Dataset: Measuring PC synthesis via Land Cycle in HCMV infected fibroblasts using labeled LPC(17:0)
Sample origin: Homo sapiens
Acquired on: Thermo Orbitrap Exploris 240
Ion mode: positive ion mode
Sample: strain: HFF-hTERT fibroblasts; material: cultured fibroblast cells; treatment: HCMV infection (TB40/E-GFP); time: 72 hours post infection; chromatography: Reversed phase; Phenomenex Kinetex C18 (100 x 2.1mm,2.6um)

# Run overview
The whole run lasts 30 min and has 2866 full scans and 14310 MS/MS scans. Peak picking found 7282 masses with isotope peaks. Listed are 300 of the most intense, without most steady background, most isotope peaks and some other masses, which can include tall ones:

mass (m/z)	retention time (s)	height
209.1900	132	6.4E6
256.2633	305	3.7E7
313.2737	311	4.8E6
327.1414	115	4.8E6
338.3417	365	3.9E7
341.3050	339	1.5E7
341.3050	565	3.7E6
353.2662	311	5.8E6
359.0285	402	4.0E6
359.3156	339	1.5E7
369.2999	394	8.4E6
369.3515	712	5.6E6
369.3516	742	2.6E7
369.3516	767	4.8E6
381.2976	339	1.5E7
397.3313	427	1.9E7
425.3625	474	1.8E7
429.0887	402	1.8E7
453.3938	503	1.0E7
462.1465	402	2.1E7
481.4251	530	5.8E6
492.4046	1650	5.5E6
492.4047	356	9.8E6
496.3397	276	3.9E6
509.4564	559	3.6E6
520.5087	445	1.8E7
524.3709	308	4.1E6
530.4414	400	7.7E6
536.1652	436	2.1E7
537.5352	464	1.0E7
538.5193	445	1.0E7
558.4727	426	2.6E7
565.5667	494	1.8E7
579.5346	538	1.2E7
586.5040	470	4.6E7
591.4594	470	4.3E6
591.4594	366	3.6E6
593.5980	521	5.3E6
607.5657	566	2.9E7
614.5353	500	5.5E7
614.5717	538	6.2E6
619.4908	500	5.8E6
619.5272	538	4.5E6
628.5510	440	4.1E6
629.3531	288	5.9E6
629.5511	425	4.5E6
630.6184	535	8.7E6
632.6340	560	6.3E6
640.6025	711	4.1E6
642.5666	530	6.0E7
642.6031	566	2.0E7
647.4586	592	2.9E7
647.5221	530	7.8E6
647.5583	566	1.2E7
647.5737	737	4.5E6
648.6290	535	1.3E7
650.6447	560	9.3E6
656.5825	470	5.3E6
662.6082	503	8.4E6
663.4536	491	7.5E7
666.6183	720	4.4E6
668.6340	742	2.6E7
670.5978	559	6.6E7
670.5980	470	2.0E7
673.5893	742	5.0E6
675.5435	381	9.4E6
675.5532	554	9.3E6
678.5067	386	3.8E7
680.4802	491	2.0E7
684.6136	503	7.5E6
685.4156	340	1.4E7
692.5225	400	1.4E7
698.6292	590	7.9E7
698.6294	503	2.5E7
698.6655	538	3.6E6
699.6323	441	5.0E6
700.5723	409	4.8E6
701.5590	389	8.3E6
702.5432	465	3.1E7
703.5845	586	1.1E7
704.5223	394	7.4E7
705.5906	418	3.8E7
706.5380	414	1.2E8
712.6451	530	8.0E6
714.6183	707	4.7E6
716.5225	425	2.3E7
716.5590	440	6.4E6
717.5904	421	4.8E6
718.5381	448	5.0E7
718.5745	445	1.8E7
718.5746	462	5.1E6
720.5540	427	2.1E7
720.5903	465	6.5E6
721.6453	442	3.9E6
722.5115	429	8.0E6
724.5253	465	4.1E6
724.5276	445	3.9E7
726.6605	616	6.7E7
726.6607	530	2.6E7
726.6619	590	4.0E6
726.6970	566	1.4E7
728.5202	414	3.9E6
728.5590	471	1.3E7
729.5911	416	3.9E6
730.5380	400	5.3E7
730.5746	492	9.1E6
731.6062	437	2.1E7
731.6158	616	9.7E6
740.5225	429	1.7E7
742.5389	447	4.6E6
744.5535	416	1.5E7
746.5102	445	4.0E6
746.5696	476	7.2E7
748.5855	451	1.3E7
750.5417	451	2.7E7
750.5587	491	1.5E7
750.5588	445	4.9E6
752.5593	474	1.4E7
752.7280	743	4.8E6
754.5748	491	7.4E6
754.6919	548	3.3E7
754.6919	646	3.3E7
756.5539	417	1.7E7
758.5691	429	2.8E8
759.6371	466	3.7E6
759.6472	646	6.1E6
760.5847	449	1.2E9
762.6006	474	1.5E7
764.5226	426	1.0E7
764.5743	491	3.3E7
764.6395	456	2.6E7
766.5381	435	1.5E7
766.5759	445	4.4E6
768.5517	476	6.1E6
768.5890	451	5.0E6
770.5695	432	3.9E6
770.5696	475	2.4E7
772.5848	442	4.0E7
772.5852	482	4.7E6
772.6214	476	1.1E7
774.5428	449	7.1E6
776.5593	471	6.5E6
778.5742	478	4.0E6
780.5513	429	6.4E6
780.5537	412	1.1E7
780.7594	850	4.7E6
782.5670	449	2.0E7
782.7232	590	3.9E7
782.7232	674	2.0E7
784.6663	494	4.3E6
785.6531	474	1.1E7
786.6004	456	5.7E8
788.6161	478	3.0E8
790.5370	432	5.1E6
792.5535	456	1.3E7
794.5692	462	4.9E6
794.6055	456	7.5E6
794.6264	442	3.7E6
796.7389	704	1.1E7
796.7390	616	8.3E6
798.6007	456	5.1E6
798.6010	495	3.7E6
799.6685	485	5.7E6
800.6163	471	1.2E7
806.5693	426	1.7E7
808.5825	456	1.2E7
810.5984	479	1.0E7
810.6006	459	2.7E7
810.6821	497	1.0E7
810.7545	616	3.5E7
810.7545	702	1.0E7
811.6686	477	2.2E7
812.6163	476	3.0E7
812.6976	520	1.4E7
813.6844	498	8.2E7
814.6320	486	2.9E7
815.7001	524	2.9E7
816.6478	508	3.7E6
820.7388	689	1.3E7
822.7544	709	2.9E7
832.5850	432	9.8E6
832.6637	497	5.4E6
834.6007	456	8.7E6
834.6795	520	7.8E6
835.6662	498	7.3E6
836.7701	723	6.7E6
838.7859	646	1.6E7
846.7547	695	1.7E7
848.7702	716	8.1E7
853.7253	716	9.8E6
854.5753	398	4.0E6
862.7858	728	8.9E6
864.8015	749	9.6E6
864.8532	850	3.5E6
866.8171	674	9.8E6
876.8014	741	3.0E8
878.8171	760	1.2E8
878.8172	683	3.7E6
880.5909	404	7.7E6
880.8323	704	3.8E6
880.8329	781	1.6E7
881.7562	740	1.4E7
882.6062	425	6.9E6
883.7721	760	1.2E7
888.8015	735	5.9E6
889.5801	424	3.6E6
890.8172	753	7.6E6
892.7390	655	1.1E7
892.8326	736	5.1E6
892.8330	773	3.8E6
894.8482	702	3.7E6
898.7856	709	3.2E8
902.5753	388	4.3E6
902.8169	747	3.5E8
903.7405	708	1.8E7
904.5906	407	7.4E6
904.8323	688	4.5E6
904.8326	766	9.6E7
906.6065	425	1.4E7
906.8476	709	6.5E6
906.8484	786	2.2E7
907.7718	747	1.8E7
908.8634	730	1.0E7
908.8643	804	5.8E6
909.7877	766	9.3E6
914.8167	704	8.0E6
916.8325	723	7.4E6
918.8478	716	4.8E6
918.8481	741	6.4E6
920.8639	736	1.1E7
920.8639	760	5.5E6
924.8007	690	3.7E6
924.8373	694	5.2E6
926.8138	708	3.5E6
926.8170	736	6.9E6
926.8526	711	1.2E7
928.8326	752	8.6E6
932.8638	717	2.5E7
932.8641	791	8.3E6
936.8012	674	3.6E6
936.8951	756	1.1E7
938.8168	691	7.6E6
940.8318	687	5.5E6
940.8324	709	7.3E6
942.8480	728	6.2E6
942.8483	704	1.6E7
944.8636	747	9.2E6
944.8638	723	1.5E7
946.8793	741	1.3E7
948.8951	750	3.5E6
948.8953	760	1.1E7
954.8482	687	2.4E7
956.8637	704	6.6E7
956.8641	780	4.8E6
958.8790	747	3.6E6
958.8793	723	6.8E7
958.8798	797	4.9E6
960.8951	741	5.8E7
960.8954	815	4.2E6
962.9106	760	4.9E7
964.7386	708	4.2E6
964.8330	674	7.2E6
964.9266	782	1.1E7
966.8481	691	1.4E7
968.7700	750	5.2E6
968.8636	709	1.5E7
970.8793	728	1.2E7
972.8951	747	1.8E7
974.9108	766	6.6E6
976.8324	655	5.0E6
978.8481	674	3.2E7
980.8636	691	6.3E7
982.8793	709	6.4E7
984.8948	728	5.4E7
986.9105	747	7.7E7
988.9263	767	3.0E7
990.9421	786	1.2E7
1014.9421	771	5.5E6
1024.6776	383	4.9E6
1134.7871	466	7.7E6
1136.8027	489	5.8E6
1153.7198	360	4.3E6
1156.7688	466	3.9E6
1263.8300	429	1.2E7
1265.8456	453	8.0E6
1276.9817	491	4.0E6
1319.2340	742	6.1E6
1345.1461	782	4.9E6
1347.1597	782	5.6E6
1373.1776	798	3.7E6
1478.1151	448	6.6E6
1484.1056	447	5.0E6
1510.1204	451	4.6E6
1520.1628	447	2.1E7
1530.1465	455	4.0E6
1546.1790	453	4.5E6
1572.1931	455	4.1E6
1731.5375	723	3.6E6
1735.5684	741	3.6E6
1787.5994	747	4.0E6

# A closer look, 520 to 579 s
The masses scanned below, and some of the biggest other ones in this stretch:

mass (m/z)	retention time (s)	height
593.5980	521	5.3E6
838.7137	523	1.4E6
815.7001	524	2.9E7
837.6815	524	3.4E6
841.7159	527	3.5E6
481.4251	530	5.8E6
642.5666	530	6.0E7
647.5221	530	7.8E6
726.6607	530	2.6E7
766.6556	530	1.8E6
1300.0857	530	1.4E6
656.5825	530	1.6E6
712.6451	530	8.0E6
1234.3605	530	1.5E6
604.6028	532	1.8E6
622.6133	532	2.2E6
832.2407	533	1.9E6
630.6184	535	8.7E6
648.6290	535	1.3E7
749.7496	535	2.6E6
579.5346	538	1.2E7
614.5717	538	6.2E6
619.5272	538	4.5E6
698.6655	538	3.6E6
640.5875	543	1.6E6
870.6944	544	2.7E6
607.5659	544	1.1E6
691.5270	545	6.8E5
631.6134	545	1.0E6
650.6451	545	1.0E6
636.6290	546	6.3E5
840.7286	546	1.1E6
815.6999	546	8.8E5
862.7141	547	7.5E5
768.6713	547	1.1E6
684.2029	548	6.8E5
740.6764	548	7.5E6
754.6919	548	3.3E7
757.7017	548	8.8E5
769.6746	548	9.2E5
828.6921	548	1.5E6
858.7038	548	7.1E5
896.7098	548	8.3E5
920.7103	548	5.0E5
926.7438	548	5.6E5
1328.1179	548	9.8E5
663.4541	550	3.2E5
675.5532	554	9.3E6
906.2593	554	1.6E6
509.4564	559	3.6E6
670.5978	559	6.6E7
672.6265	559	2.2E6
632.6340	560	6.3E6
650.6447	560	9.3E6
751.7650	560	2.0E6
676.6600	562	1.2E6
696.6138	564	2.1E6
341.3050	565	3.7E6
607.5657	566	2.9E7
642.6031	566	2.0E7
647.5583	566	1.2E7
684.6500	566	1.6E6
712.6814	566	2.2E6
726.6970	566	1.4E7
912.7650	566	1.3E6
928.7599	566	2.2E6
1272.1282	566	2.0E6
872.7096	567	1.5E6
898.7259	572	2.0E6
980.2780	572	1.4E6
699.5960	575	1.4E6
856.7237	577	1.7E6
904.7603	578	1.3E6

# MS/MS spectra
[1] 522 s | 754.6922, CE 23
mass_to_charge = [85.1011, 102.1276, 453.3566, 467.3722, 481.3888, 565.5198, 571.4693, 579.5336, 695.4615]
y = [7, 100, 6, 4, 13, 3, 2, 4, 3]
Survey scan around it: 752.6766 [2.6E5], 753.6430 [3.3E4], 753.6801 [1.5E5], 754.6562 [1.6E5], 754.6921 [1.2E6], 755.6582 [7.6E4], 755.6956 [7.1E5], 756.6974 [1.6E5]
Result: The ion is C46H92NO6+.
Assigned peaks: 579.5336 C37H71O4+; 85.1011 C6H13+

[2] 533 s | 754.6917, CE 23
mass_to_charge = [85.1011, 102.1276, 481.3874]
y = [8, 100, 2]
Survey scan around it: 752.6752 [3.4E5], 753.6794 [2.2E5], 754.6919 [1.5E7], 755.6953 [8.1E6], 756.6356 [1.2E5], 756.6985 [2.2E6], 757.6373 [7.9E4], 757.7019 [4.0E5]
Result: Ion formula probably C46H92NO6+.
Assigned peaks: 85.1011 C6H13+

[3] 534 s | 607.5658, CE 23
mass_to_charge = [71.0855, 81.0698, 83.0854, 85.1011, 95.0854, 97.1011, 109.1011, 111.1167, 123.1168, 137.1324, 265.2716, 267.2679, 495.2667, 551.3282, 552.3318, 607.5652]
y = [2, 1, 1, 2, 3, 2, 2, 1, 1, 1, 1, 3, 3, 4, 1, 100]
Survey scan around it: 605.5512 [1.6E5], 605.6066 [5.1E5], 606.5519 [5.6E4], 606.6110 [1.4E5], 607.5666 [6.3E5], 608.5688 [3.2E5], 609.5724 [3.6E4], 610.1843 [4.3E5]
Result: The ion is C39H75O4+. Likely class: Glycerolipids.
Assigned peaks: 607.5652 C39H75O4+ (precursor); 267.2679 C18H35O+; 137.1324 C10H17+; 123.1168 C9H15+; 111.1167 C8H15+; 109.1011 C8H13+; 97.1011 C7H13+; 95.0854 C7H11+; 85.1011 C6H13+; 83.0854 C6H11+; 81.0698 C6H9+; 71.0855 C5H11+

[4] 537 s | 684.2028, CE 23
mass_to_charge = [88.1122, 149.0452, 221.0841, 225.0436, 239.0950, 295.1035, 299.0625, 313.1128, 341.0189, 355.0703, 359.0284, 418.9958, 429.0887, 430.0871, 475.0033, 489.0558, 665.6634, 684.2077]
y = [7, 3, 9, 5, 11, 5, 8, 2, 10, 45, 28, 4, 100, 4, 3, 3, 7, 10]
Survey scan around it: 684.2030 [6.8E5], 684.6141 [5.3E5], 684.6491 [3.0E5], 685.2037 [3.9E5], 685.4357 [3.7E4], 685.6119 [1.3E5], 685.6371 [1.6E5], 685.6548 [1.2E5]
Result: Reads as siloxane background ion. The spectrum may be mixed.

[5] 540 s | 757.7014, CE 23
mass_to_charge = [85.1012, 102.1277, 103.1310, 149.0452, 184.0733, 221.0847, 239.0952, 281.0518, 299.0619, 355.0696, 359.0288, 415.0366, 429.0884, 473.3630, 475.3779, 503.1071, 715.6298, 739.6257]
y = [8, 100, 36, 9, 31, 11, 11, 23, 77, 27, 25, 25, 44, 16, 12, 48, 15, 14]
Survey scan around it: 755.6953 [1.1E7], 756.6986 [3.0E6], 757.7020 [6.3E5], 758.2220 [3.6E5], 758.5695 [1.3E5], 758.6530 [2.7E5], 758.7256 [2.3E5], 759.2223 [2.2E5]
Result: Unknown.

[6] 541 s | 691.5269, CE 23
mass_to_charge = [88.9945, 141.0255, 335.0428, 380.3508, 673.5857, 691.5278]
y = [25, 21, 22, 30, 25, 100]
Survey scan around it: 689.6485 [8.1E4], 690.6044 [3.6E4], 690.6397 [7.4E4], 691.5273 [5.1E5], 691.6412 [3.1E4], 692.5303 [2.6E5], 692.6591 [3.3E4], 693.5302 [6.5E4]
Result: Ion formula probably C40H76KO6+. This ion alone may not settle the call.

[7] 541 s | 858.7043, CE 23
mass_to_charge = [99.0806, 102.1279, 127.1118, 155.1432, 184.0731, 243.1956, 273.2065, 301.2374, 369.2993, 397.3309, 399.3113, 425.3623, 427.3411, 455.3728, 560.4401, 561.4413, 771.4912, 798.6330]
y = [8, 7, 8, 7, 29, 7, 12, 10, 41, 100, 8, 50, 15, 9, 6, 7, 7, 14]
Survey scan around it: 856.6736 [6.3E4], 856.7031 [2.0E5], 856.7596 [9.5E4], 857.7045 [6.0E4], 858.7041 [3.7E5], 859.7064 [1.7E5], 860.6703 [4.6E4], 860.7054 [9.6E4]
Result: Not annotated.

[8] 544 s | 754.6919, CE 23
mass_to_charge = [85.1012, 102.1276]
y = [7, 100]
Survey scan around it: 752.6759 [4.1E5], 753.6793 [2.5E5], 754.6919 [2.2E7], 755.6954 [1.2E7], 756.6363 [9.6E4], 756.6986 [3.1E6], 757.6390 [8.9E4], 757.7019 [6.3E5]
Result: Ion formula probably C46H92NO6+.
Assigned peaks: 85.1012 C6H13+

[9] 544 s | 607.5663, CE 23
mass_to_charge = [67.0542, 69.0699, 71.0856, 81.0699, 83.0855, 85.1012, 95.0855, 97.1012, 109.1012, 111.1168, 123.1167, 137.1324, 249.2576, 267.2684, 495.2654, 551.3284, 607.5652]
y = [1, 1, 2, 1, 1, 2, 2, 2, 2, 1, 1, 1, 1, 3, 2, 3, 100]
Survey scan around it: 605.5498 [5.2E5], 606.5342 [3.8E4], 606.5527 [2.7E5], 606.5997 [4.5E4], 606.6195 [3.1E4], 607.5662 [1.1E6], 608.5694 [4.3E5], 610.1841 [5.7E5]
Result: Ion formula probably C39H75O4+.
Assigned peaks: 607.5652 C39H75O4+ (precursor); 267.2684 C18H35O+; 249.2576 C18H33+; 137.1324 C10H17+; 123.1167 C9H15+; 111.1168 C8H15+; 109.1012 C8H13+; 97.1012 C7H13+; 95.0855 C7H11+; 85.1012 C6H13+; 83.0855 C6H11+; 81.0699 C6H9+; 71.0856 C5H11+; 69.0699 C5H9+; 67.0542 C5H7+

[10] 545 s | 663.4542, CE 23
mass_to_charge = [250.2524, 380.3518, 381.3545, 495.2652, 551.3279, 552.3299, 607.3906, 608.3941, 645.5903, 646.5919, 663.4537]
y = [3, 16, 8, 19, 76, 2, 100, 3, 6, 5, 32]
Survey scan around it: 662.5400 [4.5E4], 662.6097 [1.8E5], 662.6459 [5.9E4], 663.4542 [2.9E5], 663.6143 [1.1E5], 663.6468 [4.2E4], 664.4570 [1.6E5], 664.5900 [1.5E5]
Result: [M+H]+ of C42H63O4P, probably Tris(2,4-di-tert-butylphenyl)phosphate, CC(C)(C)c1ccc(OP(=O)(Oc2ccc(C(C)(C)C)cc2C(C)(C)C)Oc2ccc(C(C)(C)C)cc2C(C)(C)C)c(C(C)(C)C)c1. Likely class: Organic phosphoric acids and derivatives.
Chance of each structure for C42H63O4P [M+H]+: Tris(2,4-di-tert-butylphenyl)phosphate, CC(C)(C)c1ccc(OP(=O)(Oc2ccc(C(C)(C)C)cc2C(C)(C)C)Oc2ccc(C(C)(C)C)cc2C(C)(C)C)c(C(C)(C)C)c1: 78%; not listed: 22%
Assigned peaks: 663.4537 C42H64O4P+ (precursor); 607.3906 C38H56O4P+ (C4H8 lost); 551.3279 C34H48O4P+; 495.2652 C30H40O4P+

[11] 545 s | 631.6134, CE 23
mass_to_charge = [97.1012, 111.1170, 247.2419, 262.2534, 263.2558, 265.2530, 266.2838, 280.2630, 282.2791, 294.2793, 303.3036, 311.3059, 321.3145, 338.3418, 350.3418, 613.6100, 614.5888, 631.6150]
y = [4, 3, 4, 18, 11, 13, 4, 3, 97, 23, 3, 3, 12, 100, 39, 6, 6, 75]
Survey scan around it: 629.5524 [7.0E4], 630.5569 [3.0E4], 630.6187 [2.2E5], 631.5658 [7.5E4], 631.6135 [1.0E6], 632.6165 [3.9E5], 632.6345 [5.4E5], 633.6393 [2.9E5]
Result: Ranked ion formulas (unconfirmed): C41H79N2O2+ 0.89. The first would be C41H78N2O2 as [M+H]+. Assuming C41H79N2O2+: fragment formulas: 350.3418 C23H44NO+, 338.3418 C22H44NO+, 321.3145 C22H41O+, 294.2793 C19H36NO+, 282.2791 C18H36NO+, 265.2530 C18H33O+, 262.2534 C18H32N+, 247.2419 C18H31+.

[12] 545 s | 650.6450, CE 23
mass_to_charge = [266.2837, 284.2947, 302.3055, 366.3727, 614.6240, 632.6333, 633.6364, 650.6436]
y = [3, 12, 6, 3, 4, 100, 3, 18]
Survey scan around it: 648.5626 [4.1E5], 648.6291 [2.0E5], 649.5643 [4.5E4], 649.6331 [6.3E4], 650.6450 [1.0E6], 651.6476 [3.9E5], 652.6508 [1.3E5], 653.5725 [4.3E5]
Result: The ion is C42H84NO3+. Likely class: Sphingolipids.
Assigned peaks: 650.6436 C42H84NO3+ (precursor); 632.6333 C42H82NO2+ (H2O lost); 302.3055 C18H40NO2+; 284.2947 C18H38NO+

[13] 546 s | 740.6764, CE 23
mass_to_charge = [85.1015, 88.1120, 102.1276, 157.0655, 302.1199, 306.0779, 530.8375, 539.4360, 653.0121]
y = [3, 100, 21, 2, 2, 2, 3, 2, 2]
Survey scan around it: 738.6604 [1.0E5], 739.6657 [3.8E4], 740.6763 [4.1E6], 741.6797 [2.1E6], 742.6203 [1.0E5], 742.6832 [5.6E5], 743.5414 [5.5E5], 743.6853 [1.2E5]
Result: The ion is C45H90NO6+.

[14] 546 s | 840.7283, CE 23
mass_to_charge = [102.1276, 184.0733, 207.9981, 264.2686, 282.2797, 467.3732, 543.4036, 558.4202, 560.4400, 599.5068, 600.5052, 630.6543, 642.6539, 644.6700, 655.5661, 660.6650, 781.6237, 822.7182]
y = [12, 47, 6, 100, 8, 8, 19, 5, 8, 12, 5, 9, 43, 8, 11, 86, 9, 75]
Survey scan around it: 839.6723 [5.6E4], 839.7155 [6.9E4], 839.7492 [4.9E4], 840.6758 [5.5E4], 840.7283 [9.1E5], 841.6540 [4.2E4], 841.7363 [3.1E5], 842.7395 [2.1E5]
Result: The fragments point to hexosylceramide: HexCer 18:1;O2/26:0, C50H97NO8, [M+H]+.
Assigned peaks: 822.7182 C50H96NO7+ (H2O lost); 660.6650 C44H86NO2+; 644.6700 C44H86NO+; 642.6539 C44H84NO+; 630.6543 C43H84NO+; 467.3732 C28H51O5+; 282.2797 C18H36NO+; 264.2686 C18H34N+; 102.1276 C6H16N+

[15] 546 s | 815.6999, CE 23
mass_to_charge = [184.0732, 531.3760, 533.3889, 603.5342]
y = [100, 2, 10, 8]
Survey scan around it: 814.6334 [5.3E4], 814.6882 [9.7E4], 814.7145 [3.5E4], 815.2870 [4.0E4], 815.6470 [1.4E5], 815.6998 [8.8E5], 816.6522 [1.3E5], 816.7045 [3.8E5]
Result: [M+H]+ of SM 42:1;O2, C47H95N2O6P (rule-based lipid annotation).
Assigned peaks: 184.0732 C5H15NO4P+

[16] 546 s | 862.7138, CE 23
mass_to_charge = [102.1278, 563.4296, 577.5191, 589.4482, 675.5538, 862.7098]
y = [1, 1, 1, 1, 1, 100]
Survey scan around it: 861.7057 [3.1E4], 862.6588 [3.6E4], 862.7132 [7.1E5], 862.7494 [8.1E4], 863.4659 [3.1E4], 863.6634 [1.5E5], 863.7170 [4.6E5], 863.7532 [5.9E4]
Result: A weak lead: HexCer 44:1;O2, C50H97NO8, [M+Na]+. This ion alone may not settle the call.
Assigned peaks: 862.7098 C50H97NNaO8+ (precursor); 675.5538 C40H76NaO6+; 577.5191 C37H69O4+; 563.4296 C32H60NaO6+; 102.1278 C6H16N+

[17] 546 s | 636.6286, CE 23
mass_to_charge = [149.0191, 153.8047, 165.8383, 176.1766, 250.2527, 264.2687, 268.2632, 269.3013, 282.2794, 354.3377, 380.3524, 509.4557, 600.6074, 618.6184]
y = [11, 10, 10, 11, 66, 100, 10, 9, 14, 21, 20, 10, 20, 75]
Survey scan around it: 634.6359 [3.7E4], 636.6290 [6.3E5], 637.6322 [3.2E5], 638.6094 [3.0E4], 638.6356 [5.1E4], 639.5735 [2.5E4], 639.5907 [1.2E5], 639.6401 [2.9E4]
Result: ceramide; Cer 41:1;O2; C41H81NO3; [M+H]+.
Assigned peaks: 618.6184 C41H80NO2+ (H2O lost); 600.6074 C41H78NO+ (2 H2O lost); 380.3524 C24H46NO2+; 282.2794 C18H36NO+; 268.2632 C17H34NO+; 264.2687 C18H34N+; 250.2527 C17H32N+

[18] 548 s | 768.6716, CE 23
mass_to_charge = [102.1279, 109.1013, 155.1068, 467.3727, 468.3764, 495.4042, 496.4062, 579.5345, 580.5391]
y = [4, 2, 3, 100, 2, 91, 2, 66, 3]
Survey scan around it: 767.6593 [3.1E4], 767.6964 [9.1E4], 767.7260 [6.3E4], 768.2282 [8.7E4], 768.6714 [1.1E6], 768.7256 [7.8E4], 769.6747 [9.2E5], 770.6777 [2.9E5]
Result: Ion formula probably C46H90NO7+.
Assigned peaks: 579.5345 C37H71O4+; 495.4042 C30H55O5+; 467.3727 C28H51O5+

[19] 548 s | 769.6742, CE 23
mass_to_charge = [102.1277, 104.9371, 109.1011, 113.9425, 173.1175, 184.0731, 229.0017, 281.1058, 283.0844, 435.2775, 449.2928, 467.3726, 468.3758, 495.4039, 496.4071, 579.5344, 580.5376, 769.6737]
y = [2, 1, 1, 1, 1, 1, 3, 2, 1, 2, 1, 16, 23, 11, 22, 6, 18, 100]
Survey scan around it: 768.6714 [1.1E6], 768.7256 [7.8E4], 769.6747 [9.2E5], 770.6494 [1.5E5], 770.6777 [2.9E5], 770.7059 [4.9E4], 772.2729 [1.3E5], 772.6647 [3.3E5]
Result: The ion is C46H90NO7+. The selected precursor is its M+1 isotope peak.

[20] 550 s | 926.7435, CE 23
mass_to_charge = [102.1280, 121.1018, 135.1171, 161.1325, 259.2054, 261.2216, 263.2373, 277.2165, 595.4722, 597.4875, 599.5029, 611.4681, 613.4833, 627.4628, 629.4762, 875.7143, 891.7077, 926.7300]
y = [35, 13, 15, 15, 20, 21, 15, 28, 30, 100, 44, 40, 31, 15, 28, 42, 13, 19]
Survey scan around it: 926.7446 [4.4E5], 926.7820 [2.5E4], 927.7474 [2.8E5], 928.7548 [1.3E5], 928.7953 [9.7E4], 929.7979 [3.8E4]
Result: Ion formula probably C57H100NO8+.
Assigned peaks: 891.7077 C57H95O7+ (H2O + NH3 lost); 629.4762 C39H65O6+; 627.4628 C39H63O6+; 613.4833 C39H65O5+; 611.4681 C39H63O5+; 599.5029 C39H67O4+; 597.4875 C39H65O4+; 595.4722 C39H63O4+; 277.2165 C18H29O2+; 263.2373 C18H31O+; 261.2216 C18H29O+; 259.2054 C18H27O+; 161.1325 C12H17+; 135.1171 C10H15+; 121.1018 C9H13+

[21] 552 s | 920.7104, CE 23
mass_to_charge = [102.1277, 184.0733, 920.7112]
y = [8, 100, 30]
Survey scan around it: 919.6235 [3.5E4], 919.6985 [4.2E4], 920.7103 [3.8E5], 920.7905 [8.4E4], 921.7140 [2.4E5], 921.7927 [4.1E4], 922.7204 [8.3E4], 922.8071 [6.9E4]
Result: [M+H]+ of PC 46:5, C54H98NO8P (rule-based lipid annotation).
Assigned peaks: 920.7112 C54H99NO8P+ (precursor); 184.0733 C5H15NO4P+; 102.1277 C6H16N+

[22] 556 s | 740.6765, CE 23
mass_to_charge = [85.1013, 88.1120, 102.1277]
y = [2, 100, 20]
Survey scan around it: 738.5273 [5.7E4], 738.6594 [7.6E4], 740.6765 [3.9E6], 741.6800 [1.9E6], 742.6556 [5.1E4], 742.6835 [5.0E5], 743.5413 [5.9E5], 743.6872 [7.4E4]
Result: The ion is C45H90NO6+.

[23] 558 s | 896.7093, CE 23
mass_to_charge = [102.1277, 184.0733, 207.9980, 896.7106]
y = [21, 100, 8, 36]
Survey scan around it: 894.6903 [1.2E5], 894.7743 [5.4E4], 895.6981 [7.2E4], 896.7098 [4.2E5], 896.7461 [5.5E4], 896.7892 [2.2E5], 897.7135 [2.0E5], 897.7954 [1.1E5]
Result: Fragments are those of a phosphatidylcholine. Mass fits PC 44:3, C52H98NO8P, as [M+H]+.
Assigned peaks: 896.7106 C52H99NO8P+ (precursor); 184.0733 C5H15NO4P+; 102.1277 C6H16N+

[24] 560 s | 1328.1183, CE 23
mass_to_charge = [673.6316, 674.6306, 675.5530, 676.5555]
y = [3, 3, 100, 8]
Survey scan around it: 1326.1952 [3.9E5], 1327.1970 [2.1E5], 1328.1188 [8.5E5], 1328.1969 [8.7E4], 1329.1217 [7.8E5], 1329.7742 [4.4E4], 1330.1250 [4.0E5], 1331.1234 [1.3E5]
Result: The ion is C80H152NaO12+. This ion alone may not settle the call. Much of the strong signal is not assigned to this ion.

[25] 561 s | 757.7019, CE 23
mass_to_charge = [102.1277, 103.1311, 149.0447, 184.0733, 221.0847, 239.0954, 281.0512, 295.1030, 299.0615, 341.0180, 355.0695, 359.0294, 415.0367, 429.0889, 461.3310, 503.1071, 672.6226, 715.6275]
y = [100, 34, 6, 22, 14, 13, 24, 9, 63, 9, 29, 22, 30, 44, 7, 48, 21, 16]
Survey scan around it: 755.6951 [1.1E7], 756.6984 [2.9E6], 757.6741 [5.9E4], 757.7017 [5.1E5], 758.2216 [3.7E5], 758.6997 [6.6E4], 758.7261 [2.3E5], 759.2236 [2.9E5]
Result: No confident match or formula.

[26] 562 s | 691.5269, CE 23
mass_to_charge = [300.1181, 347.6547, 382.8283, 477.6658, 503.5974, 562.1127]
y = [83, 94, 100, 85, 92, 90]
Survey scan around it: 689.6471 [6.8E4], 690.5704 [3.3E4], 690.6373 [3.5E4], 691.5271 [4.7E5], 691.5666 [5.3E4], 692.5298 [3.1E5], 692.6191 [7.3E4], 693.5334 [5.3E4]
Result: Ion formula probably C40H76KO6+. This ion alone may not settle the call.

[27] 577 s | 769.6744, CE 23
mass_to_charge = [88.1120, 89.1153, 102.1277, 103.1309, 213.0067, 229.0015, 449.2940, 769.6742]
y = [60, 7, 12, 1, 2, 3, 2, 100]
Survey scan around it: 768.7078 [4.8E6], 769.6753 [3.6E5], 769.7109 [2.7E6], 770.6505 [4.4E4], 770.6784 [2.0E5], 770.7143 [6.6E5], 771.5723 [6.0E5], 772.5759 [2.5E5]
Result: No confident match or formula. The spectrum may be mixed.

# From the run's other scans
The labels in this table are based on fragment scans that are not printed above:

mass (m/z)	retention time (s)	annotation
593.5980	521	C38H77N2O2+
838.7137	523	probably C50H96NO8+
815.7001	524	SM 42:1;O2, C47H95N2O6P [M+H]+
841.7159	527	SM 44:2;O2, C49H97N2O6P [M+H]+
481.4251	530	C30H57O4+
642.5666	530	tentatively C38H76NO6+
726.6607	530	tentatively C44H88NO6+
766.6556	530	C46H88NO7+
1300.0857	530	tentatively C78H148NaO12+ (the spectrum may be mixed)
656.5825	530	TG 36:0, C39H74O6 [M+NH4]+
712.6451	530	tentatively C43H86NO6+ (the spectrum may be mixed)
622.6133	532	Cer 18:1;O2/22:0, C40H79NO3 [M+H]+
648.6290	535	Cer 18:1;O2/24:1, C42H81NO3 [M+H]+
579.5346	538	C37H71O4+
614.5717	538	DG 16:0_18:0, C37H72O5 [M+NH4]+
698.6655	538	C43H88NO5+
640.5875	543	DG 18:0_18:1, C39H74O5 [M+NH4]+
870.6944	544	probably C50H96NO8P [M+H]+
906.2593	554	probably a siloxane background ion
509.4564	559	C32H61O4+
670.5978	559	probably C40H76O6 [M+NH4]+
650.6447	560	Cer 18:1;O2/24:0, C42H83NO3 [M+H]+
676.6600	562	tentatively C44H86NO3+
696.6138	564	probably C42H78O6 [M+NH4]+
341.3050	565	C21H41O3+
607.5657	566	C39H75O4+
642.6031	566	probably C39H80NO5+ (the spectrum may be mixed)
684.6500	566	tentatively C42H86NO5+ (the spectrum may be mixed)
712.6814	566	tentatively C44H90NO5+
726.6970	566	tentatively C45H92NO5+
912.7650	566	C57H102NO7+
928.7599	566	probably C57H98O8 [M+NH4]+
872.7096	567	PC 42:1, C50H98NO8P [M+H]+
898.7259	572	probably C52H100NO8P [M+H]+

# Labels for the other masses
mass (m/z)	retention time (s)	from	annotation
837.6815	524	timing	probably [M+Na]+ of the molecule that gives 815.7001 (SM 42:1;O2)
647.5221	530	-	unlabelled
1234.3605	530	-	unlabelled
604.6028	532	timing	probably [M+H-H2O]+ of the molecule that gives 622.6133 (Cer 18:1;O2/22:0)
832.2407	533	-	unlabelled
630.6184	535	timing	probably [M+H-H2O]+ of the molecule that gives 648.6290 (Cer 18:1;O2/24:1)
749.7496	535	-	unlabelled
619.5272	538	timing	probably [M+Na]+ of the molecule that gives 614.5717 (DG 16:0_18:0)
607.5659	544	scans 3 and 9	C39H75O4+
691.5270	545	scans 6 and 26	tentatively C40H76KO6+
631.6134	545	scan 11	unlabelled
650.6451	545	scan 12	C42H84NO3+
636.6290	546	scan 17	Cer 41:1;O2, C41H81NO3 [M+H]+
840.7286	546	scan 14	HexCer 18:1;O2/26:0, C50H97NO8 [M+H]+
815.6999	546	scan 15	SM 42:1;O2, C47H95N2O6P [M+H]+
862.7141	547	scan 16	tentatively HexCer 44:1;O2, C50H97NO8 [M+Na]+
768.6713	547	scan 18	tentatively C46H90NO7+
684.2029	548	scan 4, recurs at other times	probably a siloxane background ion (perhaps background, or a peak's tail)
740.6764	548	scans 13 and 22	C45H90NO6+
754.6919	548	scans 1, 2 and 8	C46H92NO6+
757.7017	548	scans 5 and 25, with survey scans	probably an isotope peak of 754.6919
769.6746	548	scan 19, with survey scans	probably an isotope peak of 768.6713
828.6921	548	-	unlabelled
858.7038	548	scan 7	unlabelled
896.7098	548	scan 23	PC 44:3, C52H98NO8P [M+H]+
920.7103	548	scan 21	PC 46:5, C54H98NO8P [M+H]+
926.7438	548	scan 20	tentatively C57H100NO8+
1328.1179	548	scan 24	probably C80H152NaO12+ (the spectrum may be mixed)
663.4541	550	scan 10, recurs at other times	likely Tris(2,4-di-tert-butylphenyl)phosphate, C42H63O4P [M+H]+, usually a lab contaminant (perhaps background, or a peak's tail)
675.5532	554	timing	probably [M+Na]+ of the molecule that gives 670.5978 (C40H76O6)
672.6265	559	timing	probably [M+Na]+ of the molecule that gives 650.6447 (Cer 18:1;O2/24:0)
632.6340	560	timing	probably [M+H-H2O]+ of the molecule that gives 650.6447 (Cer 18:1;O2/24:0)
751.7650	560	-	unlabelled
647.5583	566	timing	probably [M+Na]+ of the molecule that gives 642.6031 (C39H76O5)
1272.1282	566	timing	probably [2M+Na]+ of the molecule that gives 642.6031 (C39H76O5)
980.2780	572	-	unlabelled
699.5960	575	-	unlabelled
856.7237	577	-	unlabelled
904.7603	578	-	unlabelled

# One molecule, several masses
- At 524 s, 2 masses probably come from one molecule, SM 42:1;O2 (C47H95N2O6P): 815.7001 [M+H]+ and 837.6815 [M+Na]+.
- At 532 s, 2 masses probably come from one molecule, Cer 18:1;O2/22:0 (C40H79NO3): 622.6133 [M+H]+ and 604.6028 [M+H-H2O]+.
- At 535 s, 2 masses probably come from one molecule, Cer 18:1;O2/24:1 (C42H81NO3): 648.6290 [M+H]+ and 630.6184 [M+H-H2O]+.
- At 538 s, 2 masses probably come from one molecule, DG 16:0_18:0 (C37H72O5): 614.5717 [M+NH4]+ and 619.5272 [M+Na]+.
- At 559 s, 2 masses probably come from one molecule, C40H76O6: 670.5978 [M+NH4]+ and 675.5532 [M+Na]+.
- At 560 s, 3 masses probably come from one molecule, Cer 18:1;O2/24:0 (C42H83NO3): 650.6447 [M+H]+, 672.6265 [M+Na]+ and 632.6340 [M+H-H2O]+.
- At 566 s, 3 masses probably come from one molecule, C39H76O5: 642.6031 [M+NH4]+, 647.5583 [M+Na]+ and 1272.1282 [2M+Na]+.